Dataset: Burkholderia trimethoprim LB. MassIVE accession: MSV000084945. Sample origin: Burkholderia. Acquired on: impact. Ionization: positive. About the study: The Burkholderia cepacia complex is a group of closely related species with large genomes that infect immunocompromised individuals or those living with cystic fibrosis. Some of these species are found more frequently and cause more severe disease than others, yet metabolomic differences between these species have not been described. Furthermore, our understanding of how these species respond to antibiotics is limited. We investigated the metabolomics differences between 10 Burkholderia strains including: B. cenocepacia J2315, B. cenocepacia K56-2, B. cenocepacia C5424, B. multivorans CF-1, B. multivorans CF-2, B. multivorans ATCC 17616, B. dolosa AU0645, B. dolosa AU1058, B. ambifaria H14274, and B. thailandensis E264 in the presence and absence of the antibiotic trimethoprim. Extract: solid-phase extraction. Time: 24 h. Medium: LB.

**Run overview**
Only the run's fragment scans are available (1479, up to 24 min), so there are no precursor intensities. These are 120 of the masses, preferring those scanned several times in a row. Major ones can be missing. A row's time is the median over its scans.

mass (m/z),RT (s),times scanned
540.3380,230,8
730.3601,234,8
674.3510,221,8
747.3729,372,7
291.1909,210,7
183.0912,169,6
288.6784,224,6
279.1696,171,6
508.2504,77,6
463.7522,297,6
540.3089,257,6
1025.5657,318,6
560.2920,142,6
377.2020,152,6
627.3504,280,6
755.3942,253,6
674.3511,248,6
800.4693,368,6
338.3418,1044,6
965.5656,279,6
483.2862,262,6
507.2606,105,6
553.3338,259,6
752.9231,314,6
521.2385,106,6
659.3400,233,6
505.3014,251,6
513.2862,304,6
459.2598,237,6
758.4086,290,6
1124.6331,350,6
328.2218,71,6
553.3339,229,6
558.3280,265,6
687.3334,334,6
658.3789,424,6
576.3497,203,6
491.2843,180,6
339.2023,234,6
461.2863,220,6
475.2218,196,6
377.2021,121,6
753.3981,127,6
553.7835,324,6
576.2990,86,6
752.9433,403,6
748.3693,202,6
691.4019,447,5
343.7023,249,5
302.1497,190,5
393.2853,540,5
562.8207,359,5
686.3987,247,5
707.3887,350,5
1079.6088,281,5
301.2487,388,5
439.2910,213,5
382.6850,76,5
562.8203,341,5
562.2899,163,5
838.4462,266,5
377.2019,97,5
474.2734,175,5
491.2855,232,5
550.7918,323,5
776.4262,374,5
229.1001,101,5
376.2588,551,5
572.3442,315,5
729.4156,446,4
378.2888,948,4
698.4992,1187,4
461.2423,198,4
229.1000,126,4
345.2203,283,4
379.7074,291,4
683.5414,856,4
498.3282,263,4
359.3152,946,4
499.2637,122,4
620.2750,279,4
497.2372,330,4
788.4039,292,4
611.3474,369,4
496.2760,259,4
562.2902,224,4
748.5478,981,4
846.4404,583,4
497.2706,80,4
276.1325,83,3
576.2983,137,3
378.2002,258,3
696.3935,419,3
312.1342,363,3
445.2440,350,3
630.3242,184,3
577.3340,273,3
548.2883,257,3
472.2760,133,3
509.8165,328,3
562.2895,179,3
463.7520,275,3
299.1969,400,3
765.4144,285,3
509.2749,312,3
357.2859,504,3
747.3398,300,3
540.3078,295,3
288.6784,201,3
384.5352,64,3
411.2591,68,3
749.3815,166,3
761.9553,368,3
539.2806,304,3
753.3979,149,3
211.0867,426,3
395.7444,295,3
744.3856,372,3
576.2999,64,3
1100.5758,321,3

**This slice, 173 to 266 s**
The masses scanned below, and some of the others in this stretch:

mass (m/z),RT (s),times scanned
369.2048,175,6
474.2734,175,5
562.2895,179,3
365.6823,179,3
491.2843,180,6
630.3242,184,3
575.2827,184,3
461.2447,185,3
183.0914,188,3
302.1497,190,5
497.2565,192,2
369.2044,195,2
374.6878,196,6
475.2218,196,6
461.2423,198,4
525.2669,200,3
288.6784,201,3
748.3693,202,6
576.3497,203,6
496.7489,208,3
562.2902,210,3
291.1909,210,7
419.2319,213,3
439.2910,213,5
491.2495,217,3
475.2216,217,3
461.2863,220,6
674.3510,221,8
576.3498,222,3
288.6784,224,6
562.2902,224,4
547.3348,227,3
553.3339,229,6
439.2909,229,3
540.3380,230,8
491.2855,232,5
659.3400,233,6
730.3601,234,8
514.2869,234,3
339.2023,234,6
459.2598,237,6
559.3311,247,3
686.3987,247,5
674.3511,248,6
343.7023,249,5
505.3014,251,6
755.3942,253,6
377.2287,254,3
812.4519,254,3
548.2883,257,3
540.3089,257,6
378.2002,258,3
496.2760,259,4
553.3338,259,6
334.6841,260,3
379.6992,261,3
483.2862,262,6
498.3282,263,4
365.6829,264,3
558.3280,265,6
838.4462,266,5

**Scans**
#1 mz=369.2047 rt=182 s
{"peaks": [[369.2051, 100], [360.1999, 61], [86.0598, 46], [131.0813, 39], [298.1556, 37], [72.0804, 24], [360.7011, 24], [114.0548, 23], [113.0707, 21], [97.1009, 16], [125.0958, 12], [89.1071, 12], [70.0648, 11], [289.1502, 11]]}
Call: Low-mass fragments fit 114.0548 C5H8NO2+, 113.0707 C5H9N2O+, 97.1009 C7H13+, 89.1071 C4H13N2+, 86.0598 C4H8NO+, 72.0804 C4H10N+, 70.0648 C4H8N+.

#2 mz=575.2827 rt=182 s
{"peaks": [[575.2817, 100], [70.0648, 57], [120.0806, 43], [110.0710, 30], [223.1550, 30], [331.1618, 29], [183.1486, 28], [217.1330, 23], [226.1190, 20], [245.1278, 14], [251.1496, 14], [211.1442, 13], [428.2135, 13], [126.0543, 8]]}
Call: Likely NC(=O)CCC(NC(=O)C1CCCN1C(=O)C1CCCN1C(=O)C(N)Cc1ccccc1)C(=O)NC(CO)C(=O)O or a close isomer (C27H38N6O8, [M+H]+). Confidence 0.75. Class: Polypeptides.
Peak assignments: 575.2817 = C27H39N6O8+ precursor | 428.2135 = C18H30N5O7+ | 331.1618 = C13H23N4O6+ | 245.1278 = C14H17N2O2+ | 226.1190 = C10H16N3O3+ | 217.1330 = C13H17N2O+ | 211.1442 = C11H19N2O2+ | 183.1486 = C10H19N2O+ | 126.0543 = C6H8NO2+ | 120.0806 = C8H10N+ | 110.0710 = C5H8N3+ | 70.0648 = C4H8N+

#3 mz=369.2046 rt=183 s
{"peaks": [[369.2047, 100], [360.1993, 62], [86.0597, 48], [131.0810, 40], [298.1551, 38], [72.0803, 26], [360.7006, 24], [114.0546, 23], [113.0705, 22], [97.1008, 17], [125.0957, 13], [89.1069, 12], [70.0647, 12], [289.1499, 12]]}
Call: Low-mass fragments fit 131.0810 C5H11N2O2+, 114.0546 C5H8NO2+, 113.0705 C5H9N2O+, 97.1008 C7H13+, 89.1069 C4H13N2+, 86.0597 C4H8NO+, 72.0803 C4H10N+, 70.0647 C4H8N+.

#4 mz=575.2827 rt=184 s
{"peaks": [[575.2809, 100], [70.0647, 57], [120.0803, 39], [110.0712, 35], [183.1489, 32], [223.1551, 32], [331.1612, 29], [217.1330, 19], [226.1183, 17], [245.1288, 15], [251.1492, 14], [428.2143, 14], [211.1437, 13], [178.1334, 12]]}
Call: Likely NC(=O)CCC(NC(=O)C1CCCN1C(=O)C1CCCN1C(=O)C(N)Cc1ccccc1)C(=O)NC(CO)C(=O)O or a close isomer (C27H38N6O8, [M+H]+). Confidence 0.75. Class: Polypeptides.
Peak assignments: 575.2809 = C27H39N6O8+ precursor | 331.1612 = C13H23N4O6+ | 245.1288 = C14H17N2O2+ | 226.1183 = C10H16N3O3+ | 223.1551 = C11H19N4O+ | 217.1330 = C13H17N2O+ | 211.1437 = C11H19N2O2+ | 183.1489 = C10H19N2O+ | 178.1334 = C10H16N3+ | 120.0803 = C8H10N+ | 110.0712 = C5H8N3+ | 70.0647 = C4H8N+

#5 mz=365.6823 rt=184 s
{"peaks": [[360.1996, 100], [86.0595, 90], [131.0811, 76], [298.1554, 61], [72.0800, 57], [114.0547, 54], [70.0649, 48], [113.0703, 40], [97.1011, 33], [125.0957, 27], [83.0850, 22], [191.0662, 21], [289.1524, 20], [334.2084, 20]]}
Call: Low-mass fragments fit 131.0811 C5H11N2O2+, 114.0547 C5H8NO2+, 113.0703 C5H9N2O+, 97.1011 C7H13+, 86.0595 C4H8NO+, 83.0850 C6H11+, 72.0800 C4H10N+, 70.0649 C4H8N+.

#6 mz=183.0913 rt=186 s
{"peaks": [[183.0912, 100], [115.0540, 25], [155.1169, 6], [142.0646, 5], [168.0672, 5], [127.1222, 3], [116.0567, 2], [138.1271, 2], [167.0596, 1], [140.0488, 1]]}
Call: [M+H]+ of C12H10N2, probably Harman, Cc1nccc2c1[nH]c1ccccc12. Confidence 0.89. Class: Harmala alkaloids.
Chance of each structure for C12H10N2 [M+H]+: Harman, Cc1nccc2c1[nH]c1ccccc12 0.89 | none of these 0.11
Peak assignments: 183.0912 = C12H11N2+ precursor | 168.0672 = C11H8N2+• | 167.0596 = C11H7N2+ (CH4 lost) | 142.0646 = C10H8N+ (C2H3N lost) | 140.0488 = C10H6N+ (C2H5N lost) | 115.0540 = C9H7+ (C3H4N2 lost)

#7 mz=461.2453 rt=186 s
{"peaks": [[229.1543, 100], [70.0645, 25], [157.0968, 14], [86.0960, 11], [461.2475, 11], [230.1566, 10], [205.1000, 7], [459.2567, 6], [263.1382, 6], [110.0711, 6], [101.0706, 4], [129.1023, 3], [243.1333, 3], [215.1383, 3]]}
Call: Likely formula C20H36N4O6S ([M+H]+, ion C20H37N4O6S+). Confidence 0.91. Class: Carboxylic acids and derivatives. This scan alone may not settle the call.
Chance of each structure for C20H36N4O6S [M+H]+: CCC(C)C(NC(=O)C1CCCN1C(=O)C(CCSC)NC(=O)C(N)C(C)O)C(=O)O (in silico) 0.10 | CSCCC(NC(=O)C(N)C(C)O)C(=O)N1CCCC1C(=O)NC(CC(C)C)C(=O)O (in silico) 0.05 | none of these 0.85
Peak assignments: 263.1382 = C14H19N2O3+ | 229.1543 = C11H21N2O3+ | 157.0968 = C7H13N2O2+ | 110.0711 = C5H8N3+ | 86.0960 = C5H12N+ | 70.0645 = C4H8N+

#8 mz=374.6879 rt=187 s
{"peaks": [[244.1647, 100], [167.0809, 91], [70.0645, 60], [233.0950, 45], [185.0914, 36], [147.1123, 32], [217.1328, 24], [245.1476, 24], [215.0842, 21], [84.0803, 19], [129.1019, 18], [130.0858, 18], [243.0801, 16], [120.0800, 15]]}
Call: Low-mass fragments fit 147.1123 C6H15N2O2+, 120.0800 C8H10N+, 84.0803 C5H10N+, 70.0645 C4H8N+.

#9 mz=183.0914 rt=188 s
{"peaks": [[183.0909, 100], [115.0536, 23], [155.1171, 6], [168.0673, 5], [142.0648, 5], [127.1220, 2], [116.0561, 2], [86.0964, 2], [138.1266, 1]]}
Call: [M+H]+ of C12H10N2, probably Harman, Cc1nccc2c1[nH]c1ccccc12. Confidence 0.89. Class: Harmala alkaloids.
Chance of each structure for C12H10N2 [M+H]+: Harman, Cc1nccc2c1[nH]c1ccccc12 0.89 | none of these 0.11
Peak assignments: 183.0909 = C12H11N2+ precursor | 168.0673 = C11H8N2+• | 142.0648 = C10H8N+ (C2H3N lost) | 115.0536 = C9H7+ (C3H4N2 lost)

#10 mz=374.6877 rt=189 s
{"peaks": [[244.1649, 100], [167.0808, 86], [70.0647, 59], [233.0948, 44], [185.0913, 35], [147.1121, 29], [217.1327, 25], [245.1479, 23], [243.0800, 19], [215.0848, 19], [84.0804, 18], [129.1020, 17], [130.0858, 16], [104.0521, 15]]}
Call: Low-mass fragments fit 147.1121 C6H15N2O2+, 84.0804 C5H10N+, 70.0647 C4H8N+.

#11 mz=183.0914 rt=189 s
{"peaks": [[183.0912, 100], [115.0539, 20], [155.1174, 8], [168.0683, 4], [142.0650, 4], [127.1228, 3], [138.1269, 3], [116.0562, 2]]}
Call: [M+H]+ of C12H10N2, probably Harman, Cc1nccc2c1[nH]c1ccccc12. Confidence 0.89. Class: Harmala alkaloids.
Chance of each structure for C12H10N2 [M+H]+: Harman, Cc1nccc2c1[nH]c1ccccc12 0.89 | none of these 0.11
Peak assignments: 183.0912 = C12H11N2+ precursor | 168.0683 = C11H8N2+• | 142.0650 = C10H8N+ (C2H3N lost) | 115.0539 = C9H7+ (C3H4N2 lost)

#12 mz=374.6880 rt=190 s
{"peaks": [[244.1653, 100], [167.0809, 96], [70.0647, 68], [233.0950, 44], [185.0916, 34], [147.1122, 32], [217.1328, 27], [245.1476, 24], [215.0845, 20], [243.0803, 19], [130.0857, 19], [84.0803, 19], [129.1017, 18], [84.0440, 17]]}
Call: Low-mass fragments fit 147.1122 C6H15N2O2+, 84.0803 C5H10N+, 84.0440 C4H6NO+, 70.0647 C4H8N+.

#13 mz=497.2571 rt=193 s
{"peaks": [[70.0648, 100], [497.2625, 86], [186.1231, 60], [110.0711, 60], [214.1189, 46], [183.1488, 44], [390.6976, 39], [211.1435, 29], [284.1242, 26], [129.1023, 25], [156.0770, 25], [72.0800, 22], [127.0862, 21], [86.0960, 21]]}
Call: Low-mass fragments fit 129.1023 C6H13N2O+, 86.0960 C5H12N+, 72.0800 C4H10N+, 70.0648 C4H8N+.

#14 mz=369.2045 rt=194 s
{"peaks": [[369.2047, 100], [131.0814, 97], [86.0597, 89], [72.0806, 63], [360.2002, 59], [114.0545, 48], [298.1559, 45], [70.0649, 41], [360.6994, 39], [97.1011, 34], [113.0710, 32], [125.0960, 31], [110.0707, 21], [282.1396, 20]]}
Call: Low-mass fragments fit 114.0545 C5H8NO2+, 113.0710 C5H9N2O+, 110.0707 C5H8N3+, 97.1011 C7H13+, 86.0597 C4H8NO+, 72.0806 C4H10N+, 70.0649 C4H8N+.

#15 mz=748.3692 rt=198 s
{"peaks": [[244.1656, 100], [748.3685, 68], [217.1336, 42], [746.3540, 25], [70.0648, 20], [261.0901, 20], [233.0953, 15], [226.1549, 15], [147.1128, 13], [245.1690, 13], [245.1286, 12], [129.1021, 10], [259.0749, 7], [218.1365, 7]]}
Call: Likely CSCCC(NC(=O)C(N)CCC(=O)O)C(=O)N1CCCC1C(=O)NC(Cc1ccccc1)C(=O)N1CCCC1C(=O)NC(CCCCN)C(=O)O or a close isomer (C35H53N7O9S, [M+H]+). Confidence 0.76. Class: Polypeptides.
Peak assignments: 748.3685 = C35H54N7O9S+ precursor | 245.1286 = C14H17N2O2+ | 244.1656 = C11H22N3O3+ | 226.1549 = C11H20N3O2+ | 217.1336 = C13H17N2O+ | 147.1128 = C6H15N2O2+ | 129.1021 = C6H13N2O+ | 70.0648 = C4H8N+

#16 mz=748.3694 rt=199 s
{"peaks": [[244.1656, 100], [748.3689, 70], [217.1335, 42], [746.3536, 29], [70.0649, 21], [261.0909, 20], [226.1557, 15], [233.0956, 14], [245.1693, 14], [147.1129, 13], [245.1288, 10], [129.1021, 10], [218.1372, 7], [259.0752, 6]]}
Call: Likely CSCCC(NC(=O)C(N)CCC(=O)O)C(=O)N1CCCC1C(=O)NC(Cc1ccccc1)C(=O)N1CCCC1C(=O)NC(CCCCN)C(=O)O or a close isomer (C35H53N7O9S, [M+H]+). Confidence 0.76. Class: Polypeptides.
Peak assignments: 748.3689 = C35H54N7O9S+ precursor | 245.1288 = C14H17N2O2+ | 244.1656 = C11H22N3O3+ | 217.1335 = C13H17N2O+ | 147.1129 = C6H15N2O2+ | 129.1021 = C6H13N2O+ | 70.0649 = C4H8N+

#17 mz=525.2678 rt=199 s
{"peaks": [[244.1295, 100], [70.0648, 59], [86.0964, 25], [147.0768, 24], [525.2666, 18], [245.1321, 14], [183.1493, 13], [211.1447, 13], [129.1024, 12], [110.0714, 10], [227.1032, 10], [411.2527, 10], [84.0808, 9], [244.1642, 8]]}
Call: Likely formula C23H36N6O8 ([M+H]+, ion C23H37N6O8+). Confidence 0.88. Class: Polypeptides.
Chance of each structure for C23H36N6O8 [M+H]+: CC(C)CC(NC(=O)CNC(=O)C1CCC(=O)N1)C(=O)N1CCCC1C(=O)NC(CCC(N)=O)C(=O)O (in silico) 0.09 | CCC(C)C(NC(=O)CNC(=O)C1CCC(=O)N1)C(=O)N1CCCC1C(=O)NC(CCC(N)=O)C(=O)O (in silico) 0.04 | none of these 0.87
Peak assignments: 525.2666 = C23H37N6O8+ precursor | 244.1642 = C11H22N3O3+ | 244.1295 = C10H18N3O4+ | 211.1447 = C11H19N2O2+ | 183.1493 = C10H19N2O+ | 147.0768 = C5H11N2O3+ | 129.1024 = C6H13N2O+ | 110.0714 = C5H8N3+ | 86.0964 = C5H12N+ | 84.0808 = C5H10N+ | 70.0648 = C4H8N+

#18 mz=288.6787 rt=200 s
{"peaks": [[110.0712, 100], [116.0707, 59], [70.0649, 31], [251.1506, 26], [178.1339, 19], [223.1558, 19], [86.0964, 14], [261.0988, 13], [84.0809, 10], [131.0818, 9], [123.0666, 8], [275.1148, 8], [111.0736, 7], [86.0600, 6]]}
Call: Low-mass fragments fit 86.0964 C5H12N+, 86.0600 C4H8NO+, 84.0809 C5H10N+, 70.0649 C4H8N+.

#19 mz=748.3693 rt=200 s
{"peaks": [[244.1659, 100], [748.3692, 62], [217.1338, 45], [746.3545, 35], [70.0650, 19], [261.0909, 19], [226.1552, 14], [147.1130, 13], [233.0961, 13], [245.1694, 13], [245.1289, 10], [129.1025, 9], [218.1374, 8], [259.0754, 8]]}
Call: Likely CSCCC(NC(=O)C(N)CCC(=O)O)C(=O)N1CCCC1C(=O)NC(Cc1ccccc1)C(=O)N1CCCC1C(=O)NC(CCCCN)C(=O)O or a close isomer (C35H53N7O9S, [M+H]+). Confidence 0.75. Class: Polypeptides.
Peak assignments: 748.3692 = C35H54N7O9S+ precursor | 245.1289 = C14H17N2O2+ | 244.1659 = C11H22N3O3+ | 226.1552 = C11H20N3O2+ | 217.1338 = C13H17N2O+ | 147.1130 = C6H15N2O2+ | 129.1025 = C6H13N2O+ | 70.0650 = C4H8N+

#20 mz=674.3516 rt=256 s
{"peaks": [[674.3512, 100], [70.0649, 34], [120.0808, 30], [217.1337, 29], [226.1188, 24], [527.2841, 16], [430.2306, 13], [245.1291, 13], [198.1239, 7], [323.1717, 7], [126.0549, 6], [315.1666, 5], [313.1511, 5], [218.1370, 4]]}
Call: Likely CC(C)C(NC(=O)C(CO)NC(=O)C(CCC(N)=O)NC(=O)C1CCCN1C(=O)C1CCCN1C(=O)C(N)Cc1ccccc1)C(=O)O or a close isomer (C32H47N7O9, [M+H]+). Confidence 0.77. Class: Polypeptides.
Peak assignments: 674.3512 = C32H48N7O9+ precursor | 323.1717 = C15H23N4O4+ | 315.1666 = C13H23N4O5+ | 313.1511 = C13H21N4O5+ | 245.1291 = C14H17N2O2+ | 226.1188 = C10H16N3O3+ | 217.1337 = C13H17N2O+ | 198.1239 = C9H16N3O2+ | 126.0549 = C6H8NO2+ | 120.0808 = C8H10N+ | 70.0649 = C4H8N+

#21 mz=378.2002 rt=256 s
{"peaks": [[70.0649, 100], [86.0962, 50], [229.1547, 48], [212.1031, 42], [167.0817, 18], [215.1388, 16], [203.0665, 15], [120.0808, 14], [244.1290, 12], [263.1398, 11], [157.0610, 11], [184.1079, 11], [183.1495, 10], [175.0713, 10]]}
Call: Tentative composition C19H28N3O5+. This spectrum alone may not be enough to confirm it. Confidence 0.58.
Chance of each structure for C19H27N3O5 [M+H]+: Tyr-Pro-Val, CC(C)C(NC(=O)C1CCCN1C(=O)C(N)Cc1ccc(O)cc1)C(=O)O 0.40 | none of these 0.60
Peak assignments: 263.1398 = C14H19N2O3+ | 244.1290 = C10H18N3O4+ | 229.1547 = C11H21N2O3+ | 215.1388 = C10H19N2O3+ | 212.1031 = C9H14N3O3+ | 203.0665 = C7H11N2O5+ | 184.1079 = C8H14N3O2+ | 183.1495 = C10H19N2O+ | 175.0713 = C6H11N2O4+ | 167.0817 = C8H11N2O2+ | 157.0610 = C6H9N2O3+ | 120.0808 = C8H10N+ | 86.0962 = C5H12N+ | 70.0649 = C4H8N+

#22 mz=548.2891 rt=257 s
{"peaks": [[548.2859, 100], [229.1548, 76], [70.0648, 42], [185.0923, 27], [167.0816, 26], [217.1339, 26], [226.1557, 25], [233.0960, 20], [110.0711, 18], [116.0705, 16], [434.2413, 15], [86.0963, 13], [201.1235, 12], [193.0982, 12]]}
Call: Low-mass fragments fit 116.0705 C5H10NO2+, 86.0963 C5H12N+, 70.0648 C4H8N+.

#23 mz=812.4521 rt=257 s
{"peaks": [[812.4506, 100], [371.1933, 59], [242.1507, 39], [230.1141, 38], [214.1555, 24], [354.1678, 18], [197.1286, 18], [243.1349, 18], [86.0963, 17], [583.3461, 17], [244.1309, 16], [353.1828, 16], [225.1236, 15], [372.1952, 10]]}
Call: Likely formula C36H61N9O12 ([M+H]+, ion C36H62N9O12+). Confidence 0.80. Class: Carboxylic acids and derivatives.
Peak assignments: 812.4506 = C36H62N9O12+ precursor | 244.1309 = C11H14N7+ | 225.1236 = C11H17N2O3+ | 214.1555 = C10H20N3O2+ | 197.1286 = C10H17N2O2+ | 86.0963 = C5H12N+

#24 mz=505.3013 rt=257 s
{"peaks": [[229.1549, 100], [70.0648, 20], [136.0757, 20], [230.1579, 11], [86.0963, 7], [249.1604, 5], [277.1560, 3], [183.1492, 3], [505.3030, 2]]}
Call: Tentatively CCC(C)C(NC(=O)C1CCCN1C(=O)C(NC(=O)C(N)Cc1ccc(O)cc1)C(C)CC)C(=O)O or a related isomer (C26H40N4O6, [M+H]+). Confidence 0.53.
Peak assignments: 505.3030 = C26H41N4O6+ precursor | 249.1604 = C14H21N2O2+ | 229.1549 = C11H21N2O3+ | 136.0757 = C8H10NO+ | 86.0963 = C5H12N+ | 70.0648 = C4H8N+

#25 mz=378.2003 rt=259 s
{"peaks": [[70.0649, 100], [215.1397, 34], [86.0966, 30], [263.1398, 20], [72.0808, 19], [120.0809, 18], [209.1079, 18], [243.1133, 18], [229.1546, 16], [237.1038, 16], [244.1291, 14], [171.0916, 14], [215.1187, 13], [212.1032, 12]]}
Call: Tentative composition C19H28N3O5+. This spectrum alone may not be enough to confirm it. Confidence 0.63.
Chance of each structure for C19H27N3O5 [M+H]+: Tyr-Pro-Val, CC(C)C(NC(=O)C1CCCN1C(=O)C(N)Cc1ccc(O)cc1)C(=O)O 0.40 | none of these 0.60
Peak assignments: 263.1398 = C14H19N2O3+ | 244.1291 = C10H18N3O4+ | 243.1133 = C14H15N2O2+ | 229.1546 = C11H21N2O3+ | 215.1397 = C10H19N2O3+ | 215.1187 = C13H15N2O+ | 212.1032 = C9H14N3O3+ | 171.0916 = C11H11N2+ | 120.0809 = C8H10N+ | 86.0966 = C5H12N+ | 72.0808 = C4H10N+ | 70.0649 = C4H8N+

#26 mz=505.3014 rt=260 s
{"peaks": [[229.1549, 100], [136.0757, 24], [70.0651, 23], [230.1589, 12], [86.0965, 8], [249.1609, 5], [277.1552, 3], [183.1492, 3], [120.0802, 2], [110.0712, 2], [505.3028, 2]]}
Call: Tentatively CCC(C)C(NC(=O)C1CCCN1C(=O)C(NC(=O)C(N)Cc1ccc(O)cc1)C(C)CC)C(=O)O or a related isomer (C26H40N4O6, [M+H]+). Confidence 0.53.
Peak assignments: 505.3028 = C26H41N4O6+ precursor | 249.1609 = C14H21N2O2+ | 229.1549 = C11H21N2O3+ | 136.0757 = C8H10NO+ | 86.0965 = C5H12N+ | 70.0651 = C4H8N+

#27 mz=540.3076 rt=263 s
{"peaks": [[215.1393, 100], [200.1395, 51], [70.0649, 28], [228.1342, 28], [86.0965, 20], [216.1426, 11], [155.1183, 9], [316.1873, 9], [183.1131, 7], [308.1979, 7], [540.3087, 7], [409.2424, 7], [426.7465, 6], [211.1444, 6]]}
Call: Low-mass fragments fit 155.1183 C8H15N2O+, 86.0965 C5H12N+, 70.0649 C4H8N+.

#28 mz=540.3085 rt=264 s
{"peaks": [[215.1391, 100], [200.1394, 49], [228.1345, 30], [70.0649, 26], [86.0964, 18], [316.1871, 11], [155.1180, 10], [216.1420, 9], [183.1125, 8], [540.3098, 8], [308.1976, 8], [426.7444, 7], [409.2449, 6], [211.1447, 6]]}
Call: Low-mass fragments fit 155.1180 C8H15N2O+, 86.0964 C5H12N+, 70.0649 C4H8N+.

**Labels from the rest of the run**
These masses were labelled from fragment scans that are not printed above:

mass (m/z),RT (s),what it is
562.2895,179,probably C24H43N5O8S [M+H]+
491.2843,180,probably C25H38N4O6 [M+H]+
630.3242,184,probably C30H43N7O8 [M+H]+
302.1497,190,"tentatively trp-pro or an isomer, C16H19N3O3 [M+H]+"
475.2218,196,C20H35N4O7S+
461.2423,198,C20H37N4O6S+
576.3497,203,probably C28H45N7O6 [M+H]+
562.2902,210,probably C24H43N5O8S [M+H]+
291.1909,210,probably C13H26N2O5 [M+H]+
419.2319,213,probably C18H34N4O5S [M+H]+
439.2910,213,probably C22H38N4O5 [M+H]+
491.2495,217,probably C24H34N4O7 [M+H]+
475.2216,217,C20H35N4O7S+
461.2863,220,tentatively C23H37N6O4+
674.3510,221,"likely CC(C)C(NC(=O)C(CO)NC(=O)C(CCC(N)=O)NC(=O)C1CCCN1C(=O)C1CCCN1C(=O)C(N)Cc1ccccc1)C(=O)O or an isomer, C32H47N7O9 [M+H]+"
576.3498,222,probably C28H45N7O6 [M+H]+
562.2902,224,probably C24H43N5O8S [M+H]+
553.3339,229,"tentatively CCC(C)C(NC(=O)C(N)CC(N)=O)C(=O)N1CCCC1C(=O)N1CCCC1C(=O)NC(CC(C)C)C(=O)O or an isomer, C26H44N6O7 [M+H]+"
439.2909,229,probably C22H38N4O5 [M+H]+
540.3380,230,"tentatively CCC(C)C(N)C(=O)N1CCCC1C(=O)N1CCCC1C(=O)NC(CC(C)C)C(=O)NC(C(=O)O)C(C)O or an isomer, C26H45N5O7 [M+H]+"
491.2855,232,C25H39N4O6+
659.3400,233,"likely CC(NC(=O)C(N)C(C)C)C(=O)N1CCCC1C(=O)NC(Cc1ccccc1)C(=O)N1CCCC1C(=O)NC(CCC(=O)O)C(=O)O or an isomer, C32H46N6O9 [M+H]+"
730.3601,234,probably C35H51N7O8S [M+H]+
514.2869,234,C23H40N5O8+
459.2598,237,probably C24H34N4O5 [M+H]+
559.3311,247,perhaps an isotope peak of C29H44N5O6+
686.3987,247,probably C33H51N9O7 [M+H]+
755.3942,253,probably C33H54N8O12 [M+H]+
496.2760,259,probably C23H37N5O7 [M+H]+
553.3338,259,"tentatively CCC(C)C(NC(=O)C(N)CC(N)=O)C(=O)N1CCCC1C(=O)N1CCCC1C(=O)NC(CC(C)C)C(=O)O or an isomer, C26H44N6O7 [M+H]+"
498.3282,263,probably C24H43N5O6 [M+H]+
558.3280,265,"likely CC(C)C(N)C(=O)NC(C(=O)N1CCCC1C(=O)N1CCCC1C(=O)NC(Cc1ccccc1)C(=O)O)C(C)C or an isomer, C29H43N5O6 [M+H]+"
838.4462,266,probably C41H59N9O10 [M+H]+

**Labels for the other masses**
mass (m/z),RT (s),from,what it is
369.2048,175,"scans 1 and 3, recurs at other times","not assigned (perhaps background, or a peak's tail)"
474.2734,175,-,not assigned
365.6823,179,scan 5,not assigned
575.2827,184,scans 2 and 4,"likely NC(=O)CCC(NC(=O)C1CCCN1C(=O)C1CCCN1C(=O)C(N)Cc1ccccc1)C(=O)NC(CO)C(=O)O or an isomer, C27H38N6O8 [M+H]+"
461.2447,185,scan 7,probably C20H36N4O6S [M+H]+
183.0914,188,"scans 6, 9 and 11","likely Harman, C12H10N2 [M+H]+"
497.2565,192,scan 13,not assigned
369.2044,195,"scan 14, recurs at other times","not assigned (perhaps background, or a peak's tail)"
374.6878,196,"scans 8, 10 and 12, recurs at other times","not assigned (perhaps background, or a peak's tail)"
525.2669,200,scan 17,probably C23H36N6O8 [M+H]+
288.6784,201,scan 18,not assigned
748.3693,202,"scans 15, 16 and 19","likely CSCCC(NC(=O)C(N)CCC(=O)O)C(=O)N1CCCC1C(=O)NC(Cc1ccccc1)C(=O)N1CCCC1C(=O)NC(CCCCN)C(=O)O or an isomer, C35H53N7O9S [M+H]+"
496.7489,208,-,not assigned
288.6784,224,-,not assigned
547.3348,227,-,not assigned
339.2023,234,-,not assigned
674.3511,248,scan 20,"likely CC(C)C(NC(=O)C(CO)NC(=O)C(CCC(N)=O)NC(=O)C1CCCN1C(=O)C1CCCN1C(=O)C(N)Cc1ccccc1)C(=O)O or an isomer, C32H47N7O9 [M+H]+"
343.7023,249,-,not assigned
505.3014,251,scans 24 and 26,"tentatively CCC(C)C(NC(=O)C1CCCN1C(=O)C(NC(=O)C(N)Cc1ccc(O)cc1)C(C)CC)C(=O)O or an isomer, C26H40N4O6 [M+H]+"
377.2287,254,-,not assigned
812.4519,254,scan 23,probably C36H61N9O12 [M+H]+
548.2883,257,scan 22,not assigned
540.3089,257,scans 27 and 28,not assigned
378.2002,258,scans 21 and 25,tentatively C19H28N3O5+
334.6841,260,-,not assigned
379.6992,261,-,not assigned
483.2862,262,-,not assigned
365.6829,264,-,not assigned